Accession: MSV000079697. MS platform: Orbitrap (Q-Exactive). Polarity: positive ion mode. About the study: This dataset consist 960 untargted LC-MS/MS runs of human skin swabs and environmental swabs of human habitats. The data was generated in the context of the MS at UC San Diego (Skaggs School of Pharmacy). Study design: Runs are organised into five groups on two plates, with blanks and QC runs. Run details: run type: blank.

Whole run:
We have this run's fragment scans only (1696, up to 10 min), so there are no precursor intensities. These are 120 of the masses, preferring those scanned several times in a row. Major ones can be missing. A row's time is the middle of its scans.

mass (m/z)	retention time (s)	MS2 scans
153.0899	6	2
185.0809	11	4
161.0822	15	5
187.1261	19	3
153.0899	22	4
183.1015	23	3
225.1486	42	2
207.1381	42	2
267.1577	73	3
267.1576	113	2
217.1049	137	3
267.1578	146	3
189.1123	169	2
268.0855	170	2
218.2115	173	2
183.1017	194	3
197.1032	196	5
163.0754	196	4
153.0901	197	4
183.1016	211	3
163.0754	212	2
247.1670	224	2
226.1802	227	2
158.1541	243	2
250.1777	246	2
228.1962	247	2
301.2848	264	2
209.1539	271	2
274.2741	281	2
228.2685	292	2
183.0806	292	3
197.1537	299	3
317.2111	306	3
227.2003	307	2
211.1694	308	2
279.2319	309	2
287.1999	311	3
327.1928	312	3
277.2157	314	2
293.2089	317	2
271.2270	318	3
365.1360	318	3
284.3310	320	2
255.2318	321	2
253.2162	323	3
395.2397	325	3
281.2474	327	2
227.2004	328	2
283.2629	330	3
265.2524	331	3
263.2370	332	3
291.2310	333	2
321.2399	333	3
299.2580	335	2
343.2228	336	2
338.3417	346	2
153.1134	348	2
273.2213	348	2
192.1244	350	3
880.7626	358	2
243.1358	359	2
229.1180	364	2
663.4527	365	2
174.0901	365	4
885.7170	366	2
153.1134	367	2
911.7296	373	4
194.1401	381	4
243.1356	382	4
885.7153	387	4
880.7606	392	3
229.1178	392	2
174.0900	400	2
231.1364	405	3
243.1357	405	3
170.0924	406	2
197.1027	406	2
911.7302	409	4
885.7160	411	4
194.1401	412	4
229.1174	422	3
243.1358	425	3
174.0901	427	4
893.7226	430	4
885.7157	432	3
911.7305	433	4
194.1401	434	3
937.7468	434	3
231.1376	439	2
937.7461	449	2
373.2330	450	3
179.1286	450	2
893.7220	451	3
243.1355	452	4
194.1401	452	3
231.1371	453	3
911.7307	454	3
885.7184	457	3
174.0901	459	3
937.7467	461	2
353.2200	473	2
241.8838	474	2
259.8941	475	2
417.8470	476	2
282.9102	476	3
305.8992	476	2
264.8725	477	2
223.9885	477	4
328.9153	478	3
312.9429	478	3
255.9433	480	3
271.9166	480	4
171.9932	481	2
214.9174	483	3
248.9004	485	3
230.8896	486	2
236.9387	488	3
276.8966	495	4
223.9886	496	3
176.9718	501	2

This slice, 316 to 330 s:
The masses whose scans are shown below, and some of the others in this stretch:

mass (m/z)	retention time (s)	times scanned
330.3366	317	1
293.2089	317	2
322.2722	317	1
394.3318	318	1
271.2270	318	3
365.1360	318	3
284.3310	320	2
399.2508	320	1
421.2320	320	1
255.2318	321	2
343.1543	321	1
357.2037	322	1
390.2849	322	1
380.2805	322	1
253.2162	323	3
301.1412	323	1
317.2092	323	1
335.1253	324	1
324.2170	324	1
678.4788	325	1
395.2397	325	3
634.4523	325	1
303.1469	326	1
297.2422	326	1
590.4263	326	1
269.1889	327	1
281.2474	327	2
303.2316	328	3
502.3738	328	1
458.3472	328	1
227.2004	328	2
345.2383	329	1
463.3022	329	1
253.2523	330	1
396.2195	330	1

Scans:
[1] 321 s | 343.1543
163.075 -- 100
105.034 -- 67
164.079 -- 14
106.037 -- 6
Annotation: [M+H]+ of C20H22O5; best candidate, uncertain: Di(propylene glycol) dibenzoate, CC(COCC(C)OC(=O)c1ccccc1)OC(=O)c1ccccc1. (p = 0.61).
Ranked candidates for C20H22O5 [M+H]+: Di(propylene glycol) dibenzoate, CC(COCC(C)OC(=O)c1ccccc1)OC(=O)c1ccccc1 (61%) | 2-(2-benzoyloxypropoxy)propyl benzoate, CC(COC(=O)c1ccccc1)OCC(C)OC(=O)c1ccccc1 (11%) | 3-(3-benzoyloxypropoxy)propyl benzoate, O=C(OCCCOCCCOC(=O)c1ccccc1)c1ccccc1 (10%) | 2-(1-benzoyloxypropan-2-yloxy)propyl benzoate, CC(COC(=O)c1ccccc1)OC(C)COC(=O)c1ccccc1 (9%) | not listed (9%)

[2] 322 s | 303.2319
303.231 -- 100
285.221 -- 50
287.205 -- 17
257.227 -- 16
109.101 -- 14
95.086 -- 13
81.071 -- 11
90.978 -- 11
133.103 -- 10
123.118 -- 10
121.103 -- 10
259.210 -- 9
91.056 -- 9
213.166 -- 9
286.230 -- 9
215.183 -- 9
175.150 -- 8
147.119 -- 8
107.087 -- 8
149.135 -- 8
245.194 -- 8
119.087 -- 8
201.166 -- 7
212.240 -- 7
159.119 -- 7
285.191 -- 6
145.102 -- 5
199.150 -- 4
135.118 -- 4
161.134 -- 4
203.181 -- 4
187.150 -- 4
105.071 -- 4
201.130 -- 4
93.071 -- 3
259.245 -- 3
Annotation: Composition C20H31O2+; not identified further.

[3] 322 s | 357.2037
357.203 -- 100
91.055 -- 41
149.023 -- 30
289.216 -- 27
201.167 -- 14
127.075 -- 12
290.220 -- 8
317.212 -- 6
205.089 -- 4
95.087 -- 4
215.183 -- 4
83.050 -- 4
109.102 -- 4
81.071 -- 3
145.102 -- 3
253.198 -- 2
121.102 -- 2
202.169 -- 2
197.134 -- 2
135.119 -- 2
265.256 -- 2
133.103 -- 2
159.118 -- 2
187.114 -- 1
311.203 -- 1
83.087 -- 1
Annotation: Tentative composition C20H30NaO4+. Another ion of the same compound would help confirm this. (p = 0.88)

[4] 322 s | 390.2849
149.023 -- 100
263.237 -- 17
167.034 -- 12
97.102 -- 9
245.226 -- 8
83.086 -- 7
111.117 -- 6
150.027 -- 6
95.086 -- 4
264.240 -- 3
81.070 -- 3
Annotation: C20H40NO6+; most likely C20H36O6 as [M+NH4]+. No structure assigned. A better scan would help confirm this. (p = 0.89)

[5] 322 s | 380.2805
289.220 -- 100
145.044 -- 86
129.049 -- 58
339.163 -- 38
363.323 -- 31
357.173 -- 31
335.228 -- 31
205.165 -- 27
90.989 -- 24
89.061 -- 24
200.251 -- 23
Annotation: Composition C22H38NO4+; not identified further. A better scan would help confirm this. Much of the strong signal is not assigned to this ion.

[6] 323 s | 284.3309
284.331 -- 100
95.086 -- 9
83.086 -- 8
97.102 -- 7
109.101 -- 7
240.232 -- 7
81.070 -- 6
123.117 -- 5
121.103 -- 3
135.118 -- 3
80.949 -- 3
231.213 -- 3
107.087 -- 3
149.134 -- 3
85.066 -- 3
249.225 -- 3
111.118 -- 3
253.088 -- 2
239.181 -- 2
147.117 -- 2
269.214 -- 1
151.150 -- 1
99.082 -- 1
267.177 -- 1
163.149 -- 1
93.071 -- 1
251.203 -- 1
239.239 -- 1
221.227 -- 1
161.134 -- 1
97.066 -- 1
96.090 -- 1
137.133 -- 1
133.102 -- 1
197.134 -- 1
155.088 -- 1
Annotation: Tentative composition C19H42N+. This spectrum alone may not be enough to confirm it.

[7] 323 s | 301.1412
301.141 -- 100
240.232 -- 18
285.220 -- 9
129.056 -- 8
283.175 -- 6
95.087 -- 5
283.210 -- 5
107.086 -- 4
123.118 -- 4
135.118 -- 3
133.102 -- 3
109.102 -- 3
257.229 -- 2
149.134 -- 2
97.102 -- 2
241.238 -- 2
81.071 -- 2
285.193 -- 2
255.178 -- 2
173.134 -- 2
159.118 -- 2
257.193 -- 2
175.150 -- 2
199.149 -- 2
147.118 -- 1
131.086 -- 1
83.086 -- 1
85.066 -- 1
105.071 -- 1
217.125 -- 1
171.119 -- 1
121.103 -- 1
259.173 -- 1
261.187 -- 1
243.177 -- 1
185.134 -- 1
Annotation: Tentative composition C16H22NaO4+. A better scan would help confirm this.

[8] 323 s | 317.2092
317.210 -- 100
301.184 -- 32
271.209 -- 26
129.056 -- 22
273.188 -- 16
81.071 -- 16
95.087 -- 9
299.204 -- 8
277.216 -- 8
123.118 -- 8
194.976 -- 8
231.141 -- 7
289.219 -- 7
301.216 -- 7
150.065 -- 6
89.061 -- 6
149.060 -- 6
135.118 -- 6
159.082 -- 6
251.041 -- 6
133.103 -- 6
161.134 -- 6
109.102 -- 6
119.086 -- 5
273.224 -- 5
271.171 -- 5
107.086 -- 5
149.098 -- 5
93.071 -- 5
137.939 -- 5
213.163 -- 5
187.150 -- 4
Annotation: Tentative composition C18H30NaO3+. A better scan would help confirm this.

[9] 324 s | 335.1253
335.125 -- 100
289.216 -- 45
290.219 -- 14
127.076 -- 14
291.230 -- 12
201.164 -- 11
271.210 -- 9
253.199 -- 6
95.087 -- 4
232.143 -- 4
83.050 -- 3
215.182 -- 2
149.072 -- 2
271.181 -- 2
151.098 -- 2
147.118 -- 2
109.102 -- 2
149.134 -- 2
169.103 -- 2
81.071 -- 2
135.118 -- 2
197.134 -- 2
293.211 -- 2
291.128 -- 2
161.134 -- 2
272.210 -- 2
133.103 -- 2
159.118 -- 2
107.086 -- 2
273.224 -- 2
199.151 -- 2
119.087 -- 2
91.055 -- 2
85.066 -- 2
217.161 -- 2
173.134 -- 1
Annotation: Composition C19H20NaO4+; not identified further. Another ion of the same compound would help confirm this.

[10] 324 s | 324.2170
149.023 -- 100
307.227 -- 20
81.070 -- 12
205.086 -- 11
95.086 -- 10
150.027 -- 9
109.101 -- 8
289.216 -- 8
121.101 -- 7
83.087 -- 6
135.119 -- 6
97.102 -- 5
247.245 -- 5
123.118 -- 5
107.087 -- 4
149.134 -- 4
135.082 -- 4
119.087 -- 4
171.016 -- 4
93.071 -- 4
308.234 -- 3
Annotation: C18H30NO4+; most likely C18H26O4 as [M+NH4]+. No structure assigned. (p = 0.98). Class: Benzene and substituted derivatives.
Ranked candidates for C18H26O4 [M+NH4]+: 1-O-butyl 2-O-hexyl benzene-1,2-dicarboxylate, CCCCCCOC(=O)c1ccccc1C(=O)OCCCC (11%) | not listed (89%)

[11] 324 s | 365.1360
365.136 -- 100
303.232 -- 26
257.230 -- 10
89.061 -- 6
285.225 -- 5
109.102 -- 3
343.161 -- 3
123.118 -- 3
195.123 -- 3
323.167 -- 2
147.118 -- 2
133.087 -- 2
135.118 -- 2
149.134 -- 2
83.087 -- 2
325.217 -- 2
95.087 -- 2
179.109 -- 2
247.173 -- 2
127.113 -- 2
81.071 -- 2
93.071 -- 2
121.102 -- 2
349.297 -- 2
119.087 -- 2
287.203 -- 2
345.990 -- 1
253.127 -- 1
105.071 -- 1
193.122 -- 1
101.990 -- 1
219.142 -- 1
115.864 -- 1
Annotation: Comes out with scan 1, and together they fit one molecule, C20H22O5, as [M+H]+ there and [M+Na]+ here. That would make the ion C20H22NaO5+.

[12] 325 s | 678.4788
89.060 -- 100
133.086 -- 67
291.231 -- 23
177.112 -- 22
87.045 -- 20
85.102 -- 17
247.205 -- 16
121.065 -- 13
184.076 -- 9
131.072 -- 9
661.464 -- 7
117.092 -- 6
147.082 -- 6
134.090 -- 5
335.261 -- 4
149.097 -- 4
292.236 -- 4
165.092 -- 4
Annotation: [M+NH4]+ of C35H64O11; a weak lead is CCCCCCCCCc1ccc(OCCOCCOCCOCCOCCOCCOCCOCCOCCOCCO)cc1 or something close to it. (p = 0.52).
Ranked candidates for C35H64O11 [M+NH4]+: CCCCCCCCCc1ccc(OCCOCCOCCOCCOCCOCCOCCOCCOCCOCCO)cc1 (18%) | CCCCCCC(C)(C)c1ccc(OCCOCCOCCOCCOCCOCCOCCOCCOCCOCCO)cc1 (14%) | CC(C)CC(C)CC(C)c1ccc(OCCOCCOCCOCCOCCOCCOCCOCCOCCOCCO)cc1 (6%) | not listed (62%)

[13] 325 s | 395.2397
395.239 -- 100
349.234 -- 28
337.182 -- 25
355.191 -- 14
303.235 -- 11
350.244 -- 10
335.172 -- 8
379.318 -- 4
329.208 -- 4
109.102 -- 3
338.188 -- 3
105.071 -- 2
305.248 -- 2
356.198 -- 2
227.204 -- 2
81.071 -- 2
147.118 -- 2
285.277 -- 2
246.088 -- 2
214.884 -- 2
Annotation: Elutes with scan 4, and together they fit one molecule, C20H36O6, as [M+NH4]+ there and [M+Na]+ here. From this scan alone: Precursor loses CH2O2 to 349.234. By mass alone: 147.118 C11H15+, 109.102 C8H13+, 105.071 C8H9+, 81.071 C6H9+.

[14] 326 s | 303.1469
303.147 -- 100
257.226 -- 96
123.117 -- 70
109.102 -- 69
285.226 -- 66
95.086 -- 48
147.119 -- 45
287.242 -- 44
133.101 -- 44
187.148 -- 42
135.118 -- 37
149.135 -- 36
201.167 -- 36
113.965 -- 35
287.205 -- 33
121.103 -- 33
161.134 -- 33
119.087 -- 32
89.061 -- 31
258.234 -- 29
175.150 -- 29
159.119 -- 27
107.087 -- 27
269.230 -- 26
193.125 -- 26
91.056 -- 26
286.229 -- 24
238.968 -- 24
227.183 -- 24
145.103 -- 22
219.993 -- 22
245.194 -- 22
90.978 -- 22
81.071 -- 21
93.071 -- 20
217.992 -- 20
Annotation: By mass alone: 133.101 C10H13+, 123.117 C9H15+, 109.102 C8H13+, 95.086 C7H11+, 93.071 C7H9+.

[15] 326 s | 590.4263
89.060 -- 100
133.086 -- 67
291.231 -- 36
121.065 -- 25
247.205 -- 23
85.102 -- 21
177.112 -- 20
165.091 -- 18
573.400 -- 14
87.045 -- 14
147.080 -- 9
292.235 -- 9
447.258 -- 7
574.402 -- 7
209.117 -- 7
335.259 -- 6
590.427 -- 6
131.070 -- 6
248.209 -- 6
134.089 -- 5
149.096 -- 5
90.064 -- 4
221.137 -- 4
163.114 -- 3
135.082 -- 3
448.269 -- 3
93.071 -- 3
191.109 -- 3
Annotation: [M+NH4]+ of C31H56O9; a weak lead is CCCCCCCCCc1ccc(OCCOCCOCCOCCOCCOCCOCCOCCO)cc1 or something close to it. (p = 0.52). Class: Phenol ethers.
Ranked candidates for C31H56O9 [M+NH4]+: CCCCCCCCCc1ccc(OCCOCCOCCOCCOCCOCCOCCOCCO)cc1 (30%) | CCCCCCC(C)(C)c1ccc(OCCOCCOCCOCCOCCOCCOCCOCCO)cc1 (20%) | not listed (50%)

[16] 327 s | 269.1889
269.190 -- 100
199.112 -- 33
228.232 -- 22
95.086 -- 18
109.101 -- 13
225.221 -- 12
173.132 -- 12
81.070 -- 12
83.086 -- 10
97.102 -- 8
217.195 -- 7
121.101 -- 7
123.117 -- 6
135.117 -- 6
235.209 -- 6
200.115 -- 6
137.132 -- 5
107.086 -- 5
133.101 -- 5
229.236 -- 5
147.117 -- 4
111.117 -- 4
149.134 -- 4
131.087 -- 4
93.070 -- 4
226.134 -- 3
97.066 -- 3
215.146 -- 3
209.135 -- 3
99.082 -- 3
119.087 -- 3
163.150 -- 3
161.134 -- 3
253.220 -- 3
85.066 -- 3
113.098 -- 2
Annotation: Tentative composition C19H25O+. A better scan would help confirm this. (p = 0.70)

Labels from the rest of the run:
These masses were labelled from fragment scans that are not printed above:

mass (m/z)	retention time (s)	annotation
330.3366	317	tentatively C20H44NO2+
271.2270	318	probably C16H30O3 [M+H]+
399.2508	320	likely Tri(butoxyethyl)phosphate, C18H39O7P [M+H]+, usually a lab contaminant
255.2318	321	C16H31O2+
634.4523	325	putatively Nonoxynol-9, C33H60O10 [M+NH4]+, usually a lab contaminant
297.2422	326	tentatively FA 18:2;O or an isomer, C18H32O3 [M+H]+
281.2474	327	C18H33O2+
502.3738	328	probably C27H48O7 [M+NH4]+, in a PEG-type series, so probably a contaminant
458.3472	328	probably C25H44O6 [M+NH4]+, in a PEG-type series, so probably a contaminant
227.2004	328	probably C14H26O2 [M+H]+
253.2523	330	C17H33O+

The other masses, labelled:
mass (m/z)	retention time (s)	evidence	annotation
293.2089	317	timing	probably [M+Na]+ of the molecule that gives 271.2270 (C16H30O3)
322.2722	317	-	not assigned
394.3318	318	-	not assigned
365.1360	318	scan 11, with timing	probably [M+Na]+ of the molecule that gives 343.1543 (tentatively Di(propylene glycol) dibenzoate), usually a lab contaminant
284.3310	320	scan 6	tentatively C19H42N+
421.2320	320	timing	probably [M+Na]+ of the molecule that gives 399.2508 (likely Tri(butoxyethyl)phosphate), usually a lab contaminant
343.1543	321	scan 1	tentatively Di(propylene glycol) dibenzoate, C20H22O5 [M+H]+, usually a lab contaminant
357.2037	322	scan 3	tentatively C20H30NaO4+
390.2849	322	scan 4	probably C20H36O6 [M+NH4]+
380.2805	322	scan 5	probably C22H38NO4+ (the spectrum may be mixed)
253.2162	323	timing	probably [M+H-H2O]+ of the molecule that gives 271.2270 (C16H30O3)
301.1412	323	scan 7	tentatively C16H22NaO4+
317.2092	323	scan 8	tentatively C18H30NaO3+
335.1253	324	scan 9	probably C19H20NaO4+
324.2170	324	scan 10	probably C18H26O4 [M+NH4]+
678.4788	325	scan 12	tentatively CCCCCCCCCc1ccc(OCCOCCOCCOCCOCCOCCOCCOCCOCCOCCO)cc1 or an isomer, C35H64O11 [M+NH4]+, usually a lab contaminant
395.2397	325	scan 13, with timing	probably [M+Na]+ of the molecule that gives 390.2849 (C20H36O6)
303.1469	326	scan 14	not assigned
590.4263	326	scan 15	tentatively CCCCCCCCCc1ccc(OCCOCCOCCOCCOCCOCCOCCOCCO)cc1 or an isomer, C31H56O9 [M+NH4]+, usually a lab contaminant
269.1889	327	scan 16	tentatively C19H25O+
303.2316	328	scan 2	probably C20H31O2+
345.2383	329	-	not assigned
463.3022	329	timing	probably [M+Na]+ of the molecule that gives 458.3472 (C25H44O6), in a PEG-type series, so probably a contaminant
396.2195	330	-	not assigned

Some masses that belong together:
- At 318 s, 3 masses probably come from one molecule, C16H30O3: 271.2270 [M+H]+, 293.2089 [M+Na]+ and 253.2162 [M+H-H2O]+.
- At 320 s, 2 masses probably come from one molecule, likely Tri(butoxyethyl)phosphate (C18H39O7P), usually a lab contaminant: 399.2508 [M+H]+ and 421.2320 [M+Na]+.
- At 321 s, 2 masses probably come from one molecule, tentatively Di(propylene glycol) dibenzoate (C20H22O5), usually a lab contaminant: 343.1543 [M+H]+ and 365.1360 [M+Na]+.
- At 322 s, 2 masses probably come from one molecule, C20H36O6: 390.2849 [M+NH4]+ and 395.2397 [M+Na]+.
- At 328 s, 2 masses probably come from one molecule, C25H44O6, in a PEG-type series, so probably a contaminant: 458.3472 [M+NH4]+ and 463.3022 [M+Na]+.